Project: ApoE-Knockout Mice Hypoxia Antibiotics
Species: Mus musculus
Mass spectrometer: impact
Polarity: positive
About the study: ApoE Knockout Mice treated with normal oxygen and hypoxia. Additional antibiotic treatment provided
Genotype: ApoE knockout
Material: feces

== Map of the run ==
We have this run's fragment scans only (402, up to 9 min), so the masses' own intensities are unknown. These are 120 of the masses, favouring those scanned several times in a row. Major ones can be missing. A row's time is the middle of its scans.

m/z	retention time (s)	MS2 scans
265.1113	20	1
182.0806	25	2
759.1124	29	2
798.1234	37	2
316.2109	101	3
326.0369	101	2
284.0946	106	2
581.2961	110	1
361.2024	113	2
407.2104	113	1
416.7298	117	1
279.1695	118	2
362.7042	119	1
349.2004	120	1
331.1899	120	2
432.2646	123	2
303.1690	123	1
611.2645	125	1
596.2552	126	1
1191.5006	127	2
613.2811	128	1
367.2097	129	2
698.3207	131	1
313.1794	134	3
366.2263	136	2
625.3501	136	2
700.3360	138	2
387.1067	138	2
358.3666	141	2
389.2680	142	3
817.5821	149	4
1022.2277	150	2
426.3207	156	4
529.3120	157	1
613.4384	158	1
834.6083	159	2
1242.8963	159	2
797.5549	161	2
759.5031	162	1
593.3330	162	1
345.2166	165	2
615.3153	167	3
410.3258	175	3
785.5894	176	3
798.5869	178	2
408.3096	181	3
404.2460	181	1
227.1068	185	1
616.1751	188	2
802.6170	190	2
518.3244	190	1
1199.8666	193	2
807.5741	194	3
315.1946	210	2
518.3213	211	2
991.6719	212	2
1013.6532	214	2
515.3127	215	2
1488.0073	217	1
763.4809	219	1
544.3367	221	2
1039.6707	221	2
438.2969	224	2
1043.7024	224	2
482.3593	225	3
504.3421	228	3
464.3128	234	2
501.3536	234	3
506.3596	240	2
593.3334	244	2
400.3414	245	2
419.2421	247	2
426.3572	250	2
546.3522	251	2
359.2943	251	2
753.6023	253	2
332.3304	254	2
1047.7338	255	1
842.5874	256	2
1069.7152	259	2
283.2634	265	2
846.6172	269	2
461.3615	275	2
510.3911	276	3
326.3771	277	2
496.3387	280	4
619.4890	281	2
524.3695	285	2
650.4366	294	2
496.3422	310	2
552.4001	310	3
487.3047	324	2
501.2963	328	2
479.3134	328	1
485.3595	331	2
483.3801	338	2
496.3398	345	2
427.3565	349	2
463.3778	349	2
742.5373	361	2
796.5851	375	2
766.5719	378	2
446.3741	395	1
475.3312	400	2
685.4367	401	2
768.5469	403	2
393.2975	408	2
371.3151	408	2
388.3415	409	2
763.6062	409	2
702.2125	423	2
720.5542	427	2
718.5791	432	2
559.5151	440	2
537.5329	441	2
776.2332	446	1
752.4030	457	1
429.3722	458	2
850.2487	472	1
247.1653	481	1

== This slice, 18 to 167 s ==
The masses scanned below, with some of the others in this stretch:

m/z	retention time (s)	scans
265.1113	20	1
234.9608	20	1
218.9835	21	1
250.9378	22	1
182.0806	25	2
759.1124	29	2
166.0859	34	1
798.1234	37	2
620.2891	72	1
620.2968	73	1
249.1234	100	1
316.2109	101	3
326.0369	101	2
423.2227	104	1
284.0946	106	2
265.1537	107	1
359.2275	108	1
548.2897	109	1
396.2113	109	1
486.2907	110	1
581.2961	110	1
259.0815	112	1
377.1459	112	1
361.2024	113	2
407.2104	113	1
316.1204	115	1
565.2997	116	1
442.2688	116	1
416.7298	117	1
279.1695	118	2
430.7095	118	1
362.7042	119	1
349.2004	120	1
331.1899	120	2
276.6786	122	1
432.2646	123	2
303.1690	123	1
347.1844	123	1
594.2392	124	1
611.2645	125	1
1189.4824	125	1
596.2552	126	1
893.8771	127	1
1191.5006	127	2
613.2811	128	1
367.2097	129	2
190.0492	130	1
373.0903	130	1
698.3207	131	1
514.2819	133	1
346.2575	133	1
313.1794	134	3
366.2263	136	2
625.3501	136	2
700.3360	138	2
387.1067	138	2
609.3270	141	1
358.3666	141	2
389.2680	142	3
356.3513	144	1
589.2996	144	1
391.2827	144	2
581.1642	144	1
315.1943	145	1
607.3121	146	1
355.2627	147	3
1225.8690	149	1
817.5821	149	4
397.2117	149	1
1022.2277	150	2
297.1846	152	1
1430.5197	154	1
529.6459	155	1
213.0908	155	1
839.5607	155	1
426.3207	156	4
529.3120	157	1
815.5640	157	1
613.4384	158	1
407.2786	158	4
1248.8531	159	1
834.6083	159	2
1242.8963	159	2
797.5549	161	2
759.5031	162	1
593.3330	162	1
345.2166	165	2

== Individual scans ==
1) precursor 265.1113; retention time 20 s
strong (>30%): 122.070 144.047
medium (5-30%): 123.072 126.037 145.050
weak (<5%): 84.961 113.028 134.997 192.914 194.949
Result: C12H17N4OS, [M]+: Thiamine or an isomer (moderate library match). Cc1ncc(C[n+]2csc(CCO)c2C)c(=N)[nH]1. Belongs to Organoheterocyclic compounds > Diazines.
Fragment ions:
- 144.047 C6H10NOS+
- 126.037 C6H8NS+
- 122.070 C6H8N3+

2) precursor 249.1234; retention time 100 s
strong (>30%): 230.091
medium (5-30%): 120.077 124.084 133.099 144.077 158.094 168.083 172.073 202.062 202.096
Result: Ion formula probably C13H17N2O3+. This scan alone may not settle the call. Some main peaks are unassigned, so the spectrum may be mixed.

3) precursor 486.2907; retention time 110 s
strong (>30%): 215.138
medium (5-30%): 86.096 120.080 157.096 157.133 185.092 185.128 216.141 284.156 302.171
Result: C22H40N5O7+; most likely C22H39N5O7 as [M+H]+. No structure assigned.
Fragment ions:
- 284.156 C8H22N5O6+
- 215.138 C10H19N2O3+
- 185.128 C9H17N2O2+
- 185.092 C8H13N2O3+
- 157.133 C8H17N2O+
- 157.096 C7H13N2O2+
- 120.080 C8H10N+
- 86.096 C5H12N+
Candidates for C22H39N5O7 [M+H]+, with the chance of each:
- CC(C)CC(N)C(=O)NC(C)C(=O)NC(CO)C(=O)N1CCCC1C(=O)NC(C(=O)O)C(C)C (in silico): 9%
- CC(C)CC(NC(=O)C(C)N)C(=O)NC(CO)C(=O)N1CCCC1C(=O)NC(C(=O)O)C(C)C (in silico): 3%
- other: 88%

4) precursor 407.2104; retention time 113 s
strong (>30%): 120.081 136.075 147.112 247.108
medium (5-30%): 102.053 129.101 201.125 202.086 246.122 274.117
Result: Fragments with one fitting formula: 147.112 C6H15N2O2+, 120.081 C8H10N+.

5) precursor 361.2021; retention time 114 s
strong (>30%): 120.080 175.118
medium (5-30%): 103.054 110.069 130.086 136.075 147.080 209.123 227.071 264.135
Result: Fragments with one fitting formula: 130.086 C6H12NO2+, 120.080 C8H10N+, 103.054 C8H7+.

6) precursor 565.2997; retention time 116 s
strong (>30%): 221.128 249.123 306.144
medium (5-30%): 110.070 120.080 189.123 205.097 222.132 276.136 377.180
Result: C26H41N6O8+; most likely C26H40N6O8 as [M+H]+. No structure assigned. Likely class: Polypeptides.
Fragment ions:
- 377.180 C18H25N4O5+
- 306.144 C15H20N3O4+
- 249.123 C13H17N2O3+
- 221.128 C12H17N2O2+
- 205.097 C11H13N2O2+
- 189.123 C8H17N2O3+
- 120.080 C8H10N+
- 110.070 C5H8N3+

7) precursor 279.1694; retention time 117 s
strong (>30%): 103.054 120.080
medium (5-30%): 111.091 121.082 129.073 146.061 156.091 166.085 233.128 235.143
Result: C15H23N2O3+; most likely C15H22N2O3 as [M+H]+. No structure assigned. Likely class: Carboxylic acids and derivatives.
Fragment ions:
- 235.143 C13H19N2O2+ (loss of C2H4O)
- 233.128 C13H17N2O2+ (loss of C2H6O)
- 166.085 C9H12NO2+
- 120.080 C8H10N+
- 111.091 C6H11N2+
- 103.054 C8H7+
Candidates for C15H22N2O3 [M+H]+, with the chance of each:
- 2-(pentylcarbamoylamino)-3-phenylpropanoic acid, CCCCCNC(=O)NC(Cc1ccccc1)C(=O)O: 8%
- 2-(pentan-3-ylcarbamoylamino)-3-phenylpropanoic acid, CCC(CC)NC(=O)NC(Cc1ccccc1)C(=O)O: 4%
- 2-(6-aminohexanoylamino)-3-phenylpropanoic acid, NCCCCCC(=O)NC(Cc1ccccc1)C(=O)O (in silico): 4%
- 2-(pentan-2-ylcarbamoylamino)-3-phenylpropanoic acid, CCCC(C)NC(=O)NC(Cc1ccccc1)C(=O)O: 4%
- other: 80%

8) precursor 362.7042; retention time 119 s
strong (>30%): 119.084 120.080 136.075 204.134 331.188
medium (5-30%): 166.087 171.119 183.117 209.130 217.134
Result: Fragments with one fitting formula: 120.080 C8H10N+.

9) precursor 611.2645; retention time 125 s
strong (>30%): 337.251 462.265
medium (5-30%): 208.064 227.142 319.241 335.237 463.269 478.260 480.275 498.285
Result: C26H47N2O10S2+; most likely C26H43NO10S2 as [M+NH4]+. No structure assigned. This scan alone may not settle the call.
Fragment ions:
- 480.275 C22H42NO10+
- 462.265 C22H40NO9+
- 227.142 C16H19O+
- 208.064 C7H14NO4S+

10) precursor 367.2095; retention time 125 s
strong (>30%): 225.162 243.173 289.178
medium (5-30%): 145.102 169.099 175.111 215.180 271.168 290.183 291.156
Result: C20H31O6+; most likely C20H30O6 as [M+H]+. No structure assigned.
Fragment ions:
- 291.156 C17H23O4+ (loss of C3H8O2)
- 289.178 C18H25O3+ (loss of C2H6O3)
- 271.168 C18H23O2+
- 243.173 C17H23O+
- 225.162 C17H21+
- 175.111 C12H15O+

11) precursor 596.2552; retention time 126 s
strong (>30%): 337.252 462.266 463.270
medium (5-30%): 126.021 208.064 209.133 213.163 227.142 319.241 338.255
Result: [M+H]+ of C26H45NO10S2; a weak lead is 3-Sulfocholyltaurine, CC(CCC(=O)NCCS(=O)(=O)O)C1CCC2C3C(O)CC4CC(OS(=O)(=O)O)CCC4(C)C3CC(O)C12C or something close to it. Likely class: Steroids and steroid derivatives.
Fragment ions:
- 337.252 C24H33O+
- 319.241 C24H31+
- 227.142 C16H19O+
- 213.163 C16H21+
- 209.133 C16H17+
- 208.064 C7H14NO4S+
- 126.021 C2H8NO3S+
Candidates for C26H45NO10S2 [M+H]+, with the chance of each:
- 3-Sulfocholyltaurine, CC(CCC(=O)NCCS(=O)(=O)O)C1CCC2C3C(O)CC4CC(OS(=O)(=O)O)CCC4(C)C3CC(O)C12C: 40%
- CC(CCC(=O)NCCS(=O)(=O)O)C1CCC2C3C(OS(=O)(=O)O)CC4CC(O)CCC4(C)C3CC(O)C12C: 13%
- CC(CCC(=O)NCCS(=O)(=O)O)C1CCC2C3C(OS(=O)(=O)O)C(O)C4CC(O)CCC4(C)C3CCC12C: 6%
- other: 41%

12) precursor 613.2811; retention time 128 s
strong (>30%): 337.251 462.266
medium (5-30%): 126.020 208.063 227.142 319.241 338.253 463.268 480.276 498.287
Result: Appears at about the same time as scan 11, and the two masses fit one molecule, C26H45NO10S2, as [M+H]+ there and [M+NH4]+ here. [M+NH4]+ of C26H45NO10S2; a weak lead is 3-Sulfocholyltaurine, CC(CCC(=O)NCCS(=O)(=O)O)C1CCC2C3C(O)CC4CC(OS(=O)(=O)O)CCC4(C)C3CC(O)C12C or something close to it. Likely class: Steroids and steroid derivatives.
Fragment ions:
- 498.287 C23H48NO6S2+
- 480.276 C22H42NO10+
- 227.142 C16H19O+
- 208.063 C7H14NO4S+
Candidates for C26H45NO10S2 [M+NH4]+, with the chance of each:
- 3-Sulfocholyltaurine, CC(CCC(=O)NCCS(=O)(=O)O)C1CCC2C3C(O)CC4CC(OS(=O)(=O)O)CCC4(C)C3CC(O)C12C: 28%
- CC(CCC(=O)NCCS(=O)(=O)O)C1CCC2C3C(OS(=O)(=O)O)CC4CC(O)CCC4(C)C3CC(O)C12C: 14%
- CC(CCC(=O)NCCS(=O)(=O)O)C1CCC2C3C(O)CC4CC(O)CCC4(C)C3CC(OS(=O)(=O)O)C12C (in silico): 3%
- other: 55%

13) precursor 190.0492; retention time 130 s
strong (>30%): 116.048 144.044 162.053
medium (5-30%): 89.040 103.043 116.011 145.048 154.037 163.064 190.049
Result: Likely Kynurenic acid, O=C(O)c1cc(=O)c2ccccc2[nH]1 (C10H7NO3, [M+H]+). Likely class: Quinolines and derivatives. This scan alone may not settle the call.
Fragment ions:
- 190.049 C10H8NO3+ (precursor)
- 144.044 C9H6NO+ (loss of CH2O2)
- 116.048 C8H6N+ (loss of C2H2O3)
Candidates for C10H7NO3 [M+H]+, with the chance of each:
- Kynurenic acid, O=C(O)c1cc(=O)c2ccccc2[nH]1: 83%
- other: 17%

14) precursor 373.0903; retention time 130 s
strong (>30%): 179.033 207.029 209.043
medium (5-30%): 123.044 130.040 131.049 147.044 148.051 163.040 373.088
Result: [M+H]+ of C19H16O8; a weak lead is COc1c2c(cc3ccc(=O)oc13)OC(c1ccc(O)c(O)c1)C(CO)O2 or something close to it. Likely class: Coumarinolignans.
Fragment ions:
- 373.088 C19H17O8+ (precursor)
- 209.043 C10H9O5+
- 207.029 C10H7O5+
- 179.033 C9H7O4+
- 148.051 C9H8O2+•
- 147.044 C9H7O2+
- 131.049 C9H7O+
- 123.044 C7H7O2+
Candidates for C19H16O8 [M+H]+, with the chance of each:
- COc1c2c(cc3ccc(=O)oc13)OC(c1ccc(O)c(O)c1)C(CO)O2: 17%
- COc1cc2ccc(=O)oc2c2c1OC(c1ccc(O)c(O)c1)C(CO)O2 (in silico): 8%
- COc1cc2ccc(=O)oc2c2c1OC(CO)C(c1ccc(O)c(O)c1)O2 (in silico): 4%
- other: 71%

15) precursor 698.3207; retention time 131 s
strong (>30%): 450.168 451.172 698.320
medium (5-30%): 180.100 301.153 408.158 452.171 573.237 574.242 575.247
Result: C35H48N5O8S+; most likely C35H47N5O8S as [M+H]+. No structure assigned.
Fragment ions:
- 698.320 C35H48N5O8S+ (precursor)
- 408.158 C19H26N3O5S+
- 180.100 C10H14NO2+
Candidates for C35H47N5O8S [M+H]+, with the chance of each:
- C=CC1=C(C)C(Cc2[nH]c(Cc3[nH]c(CC4NC(=O)C(CC)=C4C)c(C)c3CCC(=O)O)c(CCC(=O)NCCS(=O)(=O)O)c2C)NC1=O (in silico): 15%
- other: 85%

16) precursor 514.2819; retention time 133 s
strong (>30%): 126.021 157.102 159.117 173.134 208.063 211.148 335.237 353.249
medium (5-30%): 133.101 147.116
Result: C26H44NO7S+; most likely C26H43NO7S as [M+H]+. No structure assigned. Likely class: Steroids and steroid derivatives.
Fragment ions:
- 353.249 C21H37O2S+
- 211.148 C16H19+
- 208.063 C7H14NO4S+
- 147.116 C11H15+
- 133.101 C10H13+
- 126.021 C2H8NO3S+
Candidates for C26H43NO7S [M+H]+, with the chance of each:
- CC(C=CC(=O)NCCS(=O)(=O)O)C1CCC2C3C(O)C(O)C4CC(O)CCC4(C)C3CCC12C: 16%
- CC(CCC(=O)NCCS(=O)(=O)O)C1CCC2C3C(OO)C=C4CC(O)CCC4(C)C3CCC12C (in silico): 6%
- other: 78%

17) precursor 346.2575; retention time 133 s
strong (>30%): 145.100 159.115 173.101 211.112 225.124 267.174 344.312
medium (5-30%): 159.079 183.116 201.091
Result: Fragments with one fitting formula: 145.100 C11H13+.

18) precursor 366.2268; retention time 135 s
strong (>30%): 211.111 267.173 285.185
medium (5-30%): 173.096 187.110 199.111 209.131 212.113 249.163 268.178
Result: C20H32NO5+; most likely C20H28O5 as [M+NH4]+. No structure assigned.
Fragment ions:
- 285.185 C19H25O2+
- 267.173 C19H23O+
- 249.163 C19H21+
- 199.111 C14H15O+
- 187.110 C13H15O+
- 173.096 C12H13O+
Candidates for C20H28O5 [M+NH4]+, with the chance of each:
- CC(CO)c1cc2c(cc1O)C1(C)C(O)CCC(C)(C(=O)O)C1CC2: 8%
- CC(O)(CO)c1ccc2c(c1)C(O)CC1C(C)(C(=O)O)CCCC21C (in silico): 4%
- other: 88%

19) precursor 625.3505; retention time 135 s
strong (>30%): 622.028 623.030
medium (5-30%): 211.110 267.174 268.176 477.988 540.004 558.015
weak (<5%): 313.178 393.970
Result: Ion formula probably C40H49O6+. Another ion of the same compound would help confirm this. Some main peaks are unassigned, so the spectrum may be mixed.

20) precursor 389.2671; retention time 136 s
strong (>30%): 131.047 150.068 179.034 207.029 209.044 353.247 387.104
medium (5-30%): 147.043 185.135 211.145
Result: Ion formula probably C24H37O4+.

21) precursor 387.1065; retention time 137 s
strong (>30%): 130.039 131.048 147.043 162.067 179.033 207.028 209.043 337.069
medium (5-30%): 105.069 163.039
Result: Formula C20H18O8, ion [M+H]+. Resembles Cleomiscosin A (COc1cc(C2Oc3c(OC)cc4ccc(=O)oc4c3OC2CO)ccc1O) but not peak for peak; possibly an isomer. Belongs to Coumarinolignans.
Fragment ions:
- 337.069 C19H13O6+
- 209.043 C10H9O5+
- 207.028 C10H7O5+
- 179.033 C9H7O4+
- 163.039 C9H7O3+
- 162.067 C10H10O2+•
- 147.043 C9H7O2+
- 131.048 C9H7O+
- 105.069 C8H9+

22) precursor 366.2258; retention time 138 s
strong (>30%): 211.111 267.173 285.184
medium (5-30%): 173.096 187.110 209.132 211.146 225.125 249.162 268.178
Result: C20H32NO5+; most likely C20H28O5 as [M+NH4]+. No structure assigned.
Fragment ions:
- 285.184 C19H25O2+
- 267.173 C19H23O+
- 249.162 C19H21+
- 187.110 C13H15O+
- 173.096 C12H13O+
Candidates for C20H28O5 [M+NH4]+, with the chance of each:
- CC(CO)c1cc2c(cc1O)C1(C)C(O)CCC(C)(C(=O)O)C1CC2: 8%
- CC(O)(CO)c1ccc2c(c1)C(O)CC1C(C)(C(=O)O)CCCC21C (in silico): 4%
- other: 88%

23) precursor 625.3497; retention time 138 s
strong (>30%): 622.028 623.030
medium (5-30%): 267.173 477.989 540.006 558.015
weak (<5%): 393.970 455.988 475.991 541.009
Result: Ion formula probably C40H49O6+. This scan alone may not settle the call. Some main peaks are unassigned, so the spectrum may be mixed.

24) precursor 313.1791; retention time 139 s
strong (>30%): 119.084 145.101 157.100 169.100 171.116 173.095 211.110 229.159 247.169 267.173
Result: Appears at about the same time as scan 18, and together they fit one molecule, C20H28O5, as [M+NH4]+ there and [M+H-2H2O]+ here. That would make the ion C20H25O3+.
Fragment ions:
- 267.173 C19H23O+ (loss of CH2O2)
- 247.169 C16H23O2+ (loss of C4H2O)
- 229.159 C16H21O+ (loss of C4H4O2)
- 211.110 C15H15O+
- 173.095 C12H13O+
- 171.116 C13H15+
- 169.100 C13H13+
- 157.100 C12H13+
- 145.101 C11H13+
- 119.084 C9H11+

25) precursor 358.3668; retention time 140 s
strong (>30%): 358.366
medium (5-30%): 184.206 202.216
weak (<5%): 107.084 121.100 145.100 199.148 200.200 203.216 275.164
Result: Ion formula probably C22H48NO2+.
Fragment ions:
- 358.366 C22H48NO2+ (precursor)
- 202.216 C12H28NO+
- 200.200 C12H26NO+
- 184.206 C12H26N+
- 121.100 C9H13+

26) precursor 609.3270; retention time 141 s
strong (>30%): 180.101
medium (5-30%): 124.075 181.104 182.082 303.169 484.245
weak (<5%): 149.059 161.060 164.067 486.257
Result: C33H45N4O7+; most likely C33H44N4O7 as [M+H]+. No structure assigned. Likely class: Tetrapyrroles and derivatives.
Fragment ions:
- 486.257 C26H36N3O6+
- 303.169 C17H23N2O3+
- 180.101 C10H14NO2+
- 161.060 C10H9O2+
- 149.059 C9H9O2+
- 124.075 C7H10NO+

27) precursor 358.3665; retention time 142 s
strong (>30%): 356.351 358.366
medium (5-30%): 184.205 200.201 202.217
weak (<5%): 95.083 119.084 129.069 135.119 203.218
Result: C22H48NO2+; most likely C22H48NO2 as [M]+. No structure assigned.

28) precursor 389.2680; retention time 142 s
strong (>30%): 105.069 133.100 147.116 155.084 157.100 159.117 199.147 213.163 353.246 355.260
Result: The ion is C24H37O4+.
Fragment ions:
- 353.246 C24H33O2+ (loss of 2 H2O)
- 213.163 C16H21+
- 199.147 C15H19+
- 159.117 C12H15+
- 157.100 C12H13+
- 155.084 C12H11+
- 147.116 C11H15+
- 133.100 C10H13+
- 105.069 C8H9+

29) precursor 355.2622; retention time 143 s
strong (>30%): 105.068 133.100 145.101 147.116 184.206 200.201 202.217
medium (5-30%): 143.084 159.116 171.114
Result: The ion is C24H35O2+. This scan alone may not settle the call. Some main peaks are unassigned, so the spectrum may be mixed.

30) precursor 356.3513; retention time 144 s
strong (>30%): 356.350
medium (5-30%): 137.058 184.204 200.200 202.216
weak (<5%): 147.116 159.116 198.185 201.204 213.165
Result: Ion formula probably C22H46NO2+.
Fragment ions:
- 356.350 C22H46NO2+ (precursor)
- 202.216 C12H28NO+
- 200.200 C12H26NO+
- 198.185 C12H24NO+
- 184.204 C12H26N+
- 147.116 C11H15+

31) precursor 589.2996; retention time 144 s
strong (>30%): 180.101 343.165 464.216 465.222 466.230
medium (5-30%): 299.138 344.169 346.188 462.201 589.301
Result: C33H41N4O6+; most likely C33H40N4O6 as [M+H]+. No structure assigned. Likely class: Tetrapyrroles and derivatives.
Fragment ions:
- 589.301 C33H41N4O6+ (precursor)
- 466.230 C26H32N3O5+
- 465.222 C26H31N3O5+•
- 464.216 C26H30N3O5+
- 462.201 C26H28N3O5+
- 346.188 C22H24N3O+
- 343.165 C19H23N2O4+
- 299.138 C17H19N2O3+
- 180.101 C10H14NO2+
Candidates for C33H40N4O6 [M+H]+, with the chance of each:
- C=CC1=C(C)C(CC2=NC(=Cc3[nH]c(CC4NC(=O)C(C)=C4CC)c(C)c3CCC(=O)O)C(CCC(=O)O)=C2C)NC1=O: 50%
- other: 50%

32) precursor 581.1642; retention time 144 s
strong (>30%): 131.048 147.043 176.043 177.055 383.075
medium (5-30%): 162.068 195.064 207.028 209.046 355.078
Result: Not annotated.

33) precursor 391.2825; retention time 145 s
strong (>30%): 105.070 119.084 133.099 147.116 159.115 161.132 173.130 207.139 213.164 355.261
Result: C24H39O4+; most likely C24H38O4 as [M+H]+. No structure assigned.
Fragment ions:
- 355.261 C24H35O2+ (loss of 2 H2O)
- 213.164 C16H21+
- 161.132 C12H17+
- 159.115 C12H15+
- 147.116 C11H15+
- 119.084 C9H11+
- 105.070 C8H9+
Candidates, with the chance of each:
- CC(CCC(=O)O)C1CCC2C3CC(=O)C4CC(O)CCC4(C)C3CCC12C as [M+H]+: 16%
- 3beta,7beta-Dihydroxychol-5-en-24-oic Acid, CC(CCC(=O)O)C1CCC2C3C(O)C=C4CC(O)CCC4(C)C3CCC12C as [M+H]+: 6%
- Muricholic acid, CC(CCC(=O)O)C1CCC2C3C(O)C(O)C4CC(O)CCC4(C)C3CCC12C as [M+H-H2O]+: 4%
- 12alpha-hydroxy-3-oxo-5beta-cholan-24-oate, CC(CCC(=O)O)C1CCC2C3CCC4CC(=O)CCC4(C)C3CC(O)C12C as [M+H]+: 4%
- other: 70%

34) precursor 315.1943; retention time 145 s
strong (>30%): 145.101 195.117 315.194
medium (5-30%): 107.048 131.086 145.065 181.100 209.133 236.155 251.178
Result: The ion is C20H27O3+. Likely class: Prenol lipids.
Fragment ions:
- 315.194 C20H27O3+ (precursor)
- 251.178 C19H23+ (loss of CH2O2 + H2O)
- 236.155 C18H20+•
- 195.117 C15H15+
- 181.100 C14H13+
- 145.101 C11H13+
- 145.065 C10H9O+
- 131.086 C10H11+
- 107.048 C7H7O+

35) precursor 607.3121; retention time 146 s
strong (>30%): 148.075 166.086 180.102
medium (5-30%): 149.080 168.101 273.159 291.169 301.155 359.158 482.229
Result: C33H43N4O7+; most likely C33H42N4O7 as [M+H]+. No structure assigned. Likely class: Tetrapyrroles and derivatives.
Fragment ions:
- 359.158 C19H23N2O5+
- 301.155 C17H21N2O3+
- 291.169 C16H23N2O3+
- 273.159 C16H21N2O2+
- 180.102 C10H14NO2+
- 168.101 C9H14NO2+
- 166.086 C9H12NO2+
- 148.075 C9H10NO+

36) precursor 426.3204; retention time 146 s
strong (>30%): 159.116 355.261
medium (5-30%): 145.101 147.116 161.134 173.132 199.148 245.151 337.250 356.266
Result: Formula C24H40O5, ion [M+NH4]+. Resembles cholic acid (CC(CCC(=O)O)C1CCC2C3C(O)CC4CC(O)CCC4(C)C3CC(O)C12C) but not peak for peak; possibly an isomer. (Steroids and steroid derivatives).
Fragment ions:
- 355.261 C24H35O2+
- 337.250 C24H33O+
- 199.148 C15H19+
- 173.132 C13H17+
- 159.116 C12H15+
- 147.116 C11H15+
- 145.101 C11H13+

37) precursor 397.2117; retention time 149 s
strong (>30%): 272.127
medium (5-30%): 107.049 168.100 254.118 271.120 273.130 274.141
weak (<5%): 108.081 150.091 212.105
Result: C23H29N2O4+; most likely C23H28N2O4 as [M+H]+. No structure assigned. This scan alone may not settle the call.
Fragment ions:
- 274.141 C16H20NO3+
- 272.127 C16H18NO3+
- 212.105 C14H14NO+
- 168.100 C9H14NO2+
- 150.091 C9H12NO+
- 108.081 C7H10N+
- 107.049 C7H7O+

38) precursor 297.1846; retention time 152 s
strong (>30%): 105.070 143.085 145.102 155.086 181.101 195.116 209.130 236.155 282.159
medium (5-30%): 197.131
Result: The ion is C20H25O2+.
Fragment ions:
- 282.159 C19H22O2+•
- 236.155 C18H20+•
- 209.130 C16H17+ (loss of C4H8O2)
- 197.131 C15H17+
- 195.116 C15H15+
- 181.101 C14H13+
- 143.085 C11H11+
- 105.070 C8H9+
Candidates, with the chance of each:
- 15-Hydroxy-6-en-dehydroabietic acid, CC(C)(O)c1ccc2c(c1)C=CC1C(C)(C(=O)O)CCCC21C as [M+H-H2O]+: 7%
- C=C(C)c1ccc2c(c1)C=CC1C(C)(C(=O)O)CCCC21C as [M+H]+: 5%
- other: 88%

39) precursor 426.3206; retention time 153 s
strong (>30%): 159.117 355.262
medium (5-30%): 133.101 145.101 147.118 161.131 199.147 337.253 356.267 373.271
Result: Likely Muricholic acid, CC(CCC(=O)O)C1CCC2C3C(O)C(O)C4CC(O)CCC4(C)C3CCC12C (C24H40O5, [M+NH4]+). Likely class: Steroids and steroid derivatives.
Fragment ions:
- 373.271 C24H37O3+ (loss of 2 H2O + NH3)
- 355.262 C24H35O2+
- 337.253 C24H33O+
- 199.147 C15H19+
- 159.117 C12H15+
- 145.101 C11H13+
- 133.101 C10H13+
Candidates for C24H40O5 [M+NH4]+, with the chance of each:
- Muricholic acid, CC(CCC(=O)O)C1CCC2C3C(O)C(O)C4CC(O)CCC4(C)C3CCC12C: 70%
- CC(CCC(=O)O)C1CCC2C3C(O)CC4CC(O)CCC4(C)C3C(O)CC12C: 5%
- other: 25%

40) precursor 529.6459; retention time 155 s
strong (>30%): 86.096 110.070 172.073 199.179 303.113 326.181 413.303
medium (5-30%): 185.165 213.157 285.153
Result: Fragments with one fitting formula: 110.070 C5H8N3+, 86.096 C5H12N+.

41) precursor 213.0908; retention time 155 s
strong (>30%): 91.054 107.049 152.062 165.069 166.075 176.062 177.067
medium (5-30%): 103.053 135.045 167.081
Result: The ion is C14H13O2+.
Fragment ions:
- 176.062 C14H8+•
- 165.069 C13H9+ (loss of CH4O2)
- 152.062 C12H8+•
- 107.049 C7H7O+
- 103.053 C8H7+
- 91.054 C7H7+

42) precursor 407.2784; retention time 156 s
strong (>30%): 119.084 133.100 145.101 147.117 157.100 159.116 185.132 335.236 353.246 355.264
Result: The ion is C24H39O5+. Likely class: Steroids and steroid derivatives. This scan alone may not settle the call.
Fragment ions:
- 353.246 C24H33O2+ (loss of 3 H2O)
- 335.236 C24H31O+
- 185.132 C14H17+
- 159.116 C12H15+
- 157.100 C12H13+
- 145.101 C11H13+
- 133.100 C10H13+
- 119.084 C9H11+

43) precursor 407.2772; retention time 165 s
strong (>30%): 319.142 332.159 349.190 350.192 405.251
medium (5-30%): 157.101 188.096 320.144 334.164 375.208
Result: Ion formula probably C24H39O5+. Some main peaks are unassigned, so the spectrum may be mixed.

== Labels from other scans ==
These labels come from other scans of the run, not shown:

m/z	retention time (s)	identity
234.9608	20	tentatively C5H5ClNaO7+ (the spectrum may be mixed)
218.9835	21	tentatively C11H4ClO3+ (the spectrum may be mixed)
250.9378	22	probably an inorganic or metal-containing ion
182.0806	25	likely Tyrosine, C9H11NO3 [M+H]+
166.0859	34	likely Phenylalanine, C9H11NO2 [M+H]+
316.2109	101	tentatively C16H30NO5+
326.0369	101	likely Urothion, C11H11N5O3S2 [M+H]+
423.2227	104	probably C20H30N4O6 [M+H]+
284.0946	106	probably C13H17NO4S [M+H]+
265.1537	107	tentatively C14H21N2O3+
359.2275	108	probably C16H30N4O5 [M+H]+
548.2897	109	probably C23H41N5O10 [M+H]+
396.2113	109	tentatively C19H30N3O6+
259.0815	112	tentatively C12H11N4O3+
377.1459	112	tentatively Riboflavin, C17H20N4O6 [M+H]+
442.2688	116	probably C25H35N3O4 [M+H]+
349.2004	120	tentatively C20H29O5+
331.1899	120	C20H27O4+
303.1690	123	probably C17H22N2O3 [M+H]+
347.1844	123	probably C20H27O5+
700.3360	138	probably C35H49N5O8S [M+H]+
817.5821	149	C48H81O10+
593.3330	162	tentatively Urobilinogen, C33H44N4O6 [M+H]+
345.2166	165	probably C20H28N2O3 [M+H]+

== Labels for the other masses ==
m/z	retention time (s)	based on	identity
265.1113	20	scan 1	tentatively Thiamine or an isomer, C12H17N4OS [M]+
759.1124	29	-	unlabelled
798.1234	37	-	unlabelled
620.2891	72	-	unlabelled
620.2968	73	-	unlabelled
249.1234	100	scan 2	tentatively C13H17N2O3+ (the spectrum may be mixed)
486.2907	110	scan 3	probably C22H39N5O7 [M+H]+
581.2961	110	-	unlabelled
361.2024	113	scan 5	unlabelled
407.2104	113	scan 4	unlabelled
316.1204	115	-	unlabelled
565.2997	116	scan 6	probably C26H40N6O8 [M+H]+
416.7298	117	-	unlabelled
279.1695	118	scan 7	probably C15H22N2O3 [M+H]+
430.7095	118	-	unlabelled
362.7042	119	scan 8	unlabelled
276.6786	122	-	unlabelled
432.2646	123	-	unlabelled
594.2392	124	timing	probably [M+H]+ of the molecule that gives 611.2645 (C26H43NO10S2)
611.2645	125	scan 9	probably C26H43NO10S2 [M+NH4]+
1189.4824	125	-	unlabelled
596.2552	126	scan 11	tentatively 3-Sulfocholyltaurine or an isomer, C26H45NO10S2 [M+H]+
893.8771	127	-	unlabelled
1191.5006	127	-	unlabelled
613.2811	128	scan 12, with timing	probably [M+NH4]+ of the molecule that gives 596.2552 (tentatively 3-Sulfocholyltaurine or an isomer)
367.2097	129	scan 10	probably C20H30O6 [M+H]+
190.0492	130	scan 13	likely Kynurenic acid, C10H7NO3 [M+H]+
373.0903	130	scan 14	tentatively COc1c2c(cc3ccc(=O)oc13)OC(c1ccc(O)c(O)c1)C(CO)O2 or an isomer, C19H16O8 [M+H]+
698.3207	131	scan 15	probably C35H47N5O8S [M+H]+
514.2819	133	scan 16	probably C26H43NO7S [M+H]+
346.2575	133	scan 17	unlabelled
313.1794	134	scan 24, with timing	probably [M+H-2H2O]+ of the molecule that gives 366.2263 (C20H28O5)
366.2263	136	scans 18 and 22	probably C20H28O5 [M+NH4]+
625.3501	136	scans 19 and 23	tentatively C40H49O6+ (the spectrum may be mixed)
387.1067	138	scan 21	tentatively Cleomiscosin A or an isomer, C20H18O8 [M+H]+
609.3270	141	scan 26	probably C33H44N4O7 [M+H]+
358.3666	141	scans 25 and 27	probably C22H48NO2 [M]+
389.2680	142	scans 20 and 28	tentatively C24H37O4+
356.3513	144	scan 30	tentatively C22H46NO2+
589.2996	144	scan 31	probably C33H40N4O6 [M+H]+
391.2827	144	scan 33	probably C24H38O4 [M+H]+
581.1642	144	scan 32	unlabelled
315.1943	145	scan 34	C20H27O3+
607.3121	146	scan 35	probably C33H42N4O7 [M+H]+
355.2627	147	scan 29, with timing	probably [M+H-2H2O]+ of the molecule that gives 391.2827 (C24H38O4)
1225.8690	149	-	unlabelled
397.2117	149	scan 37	probably C23H28N2O4 [M+H]+
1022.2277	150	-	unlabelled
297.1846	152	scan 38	C20H25O2+
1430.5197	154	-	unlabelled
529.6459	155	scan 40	unlabelled
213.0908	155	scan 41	C14H13O2+
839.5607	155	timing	probably [2M+Na]+ of the molecule that gives 426.3207 (likely Muricholic acid)
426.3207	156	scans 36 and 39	likely Muricholic acid, C24H40O5 [M+NH4]+
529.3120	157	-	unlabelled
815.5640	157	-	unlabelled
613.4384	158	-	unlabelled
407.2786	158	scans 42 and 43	probably C24H39O5+
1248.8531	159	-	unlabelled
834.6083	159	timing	probably [2M+NH4]+ of the molecule that gives 426.3207 (likely Muricholic acid)
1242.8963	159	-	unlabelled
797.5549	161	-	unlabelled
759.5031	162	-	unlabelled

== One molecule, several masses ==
- At 125 s, 2 masses probably come from one molecule, C26H43NO10S2: 611.2645 [M+NH4]+ and 594.2392 [M+H]+.
- At 126 s, 2 masses probably come from one molecule, tentatively 3-Sulfocholyltaurine or an isomer (C26H45NO10S2): 596.2552 [M+H]+ and 613.2811 [M+NH4]+.
- At 136 s, 2 masses probably come from one molecule, C20H28O5: 366.2263 [M+NH4]+ and 313.1794 [M+H-2H2O]+.
- At 144 s, 2 masses probably come from one molecule, C24H38O4: 391.2827 [M+H]+ and 355.2627 [M+H-2H2O]+.
- At 156 s, 3 masses probably come from one molecule, likely Muricholic acid (C24H40O5): 426.3207 [M+NH4]+, 839.5607 [2M+Na]+ and 834.6083 [2M+NH4]+.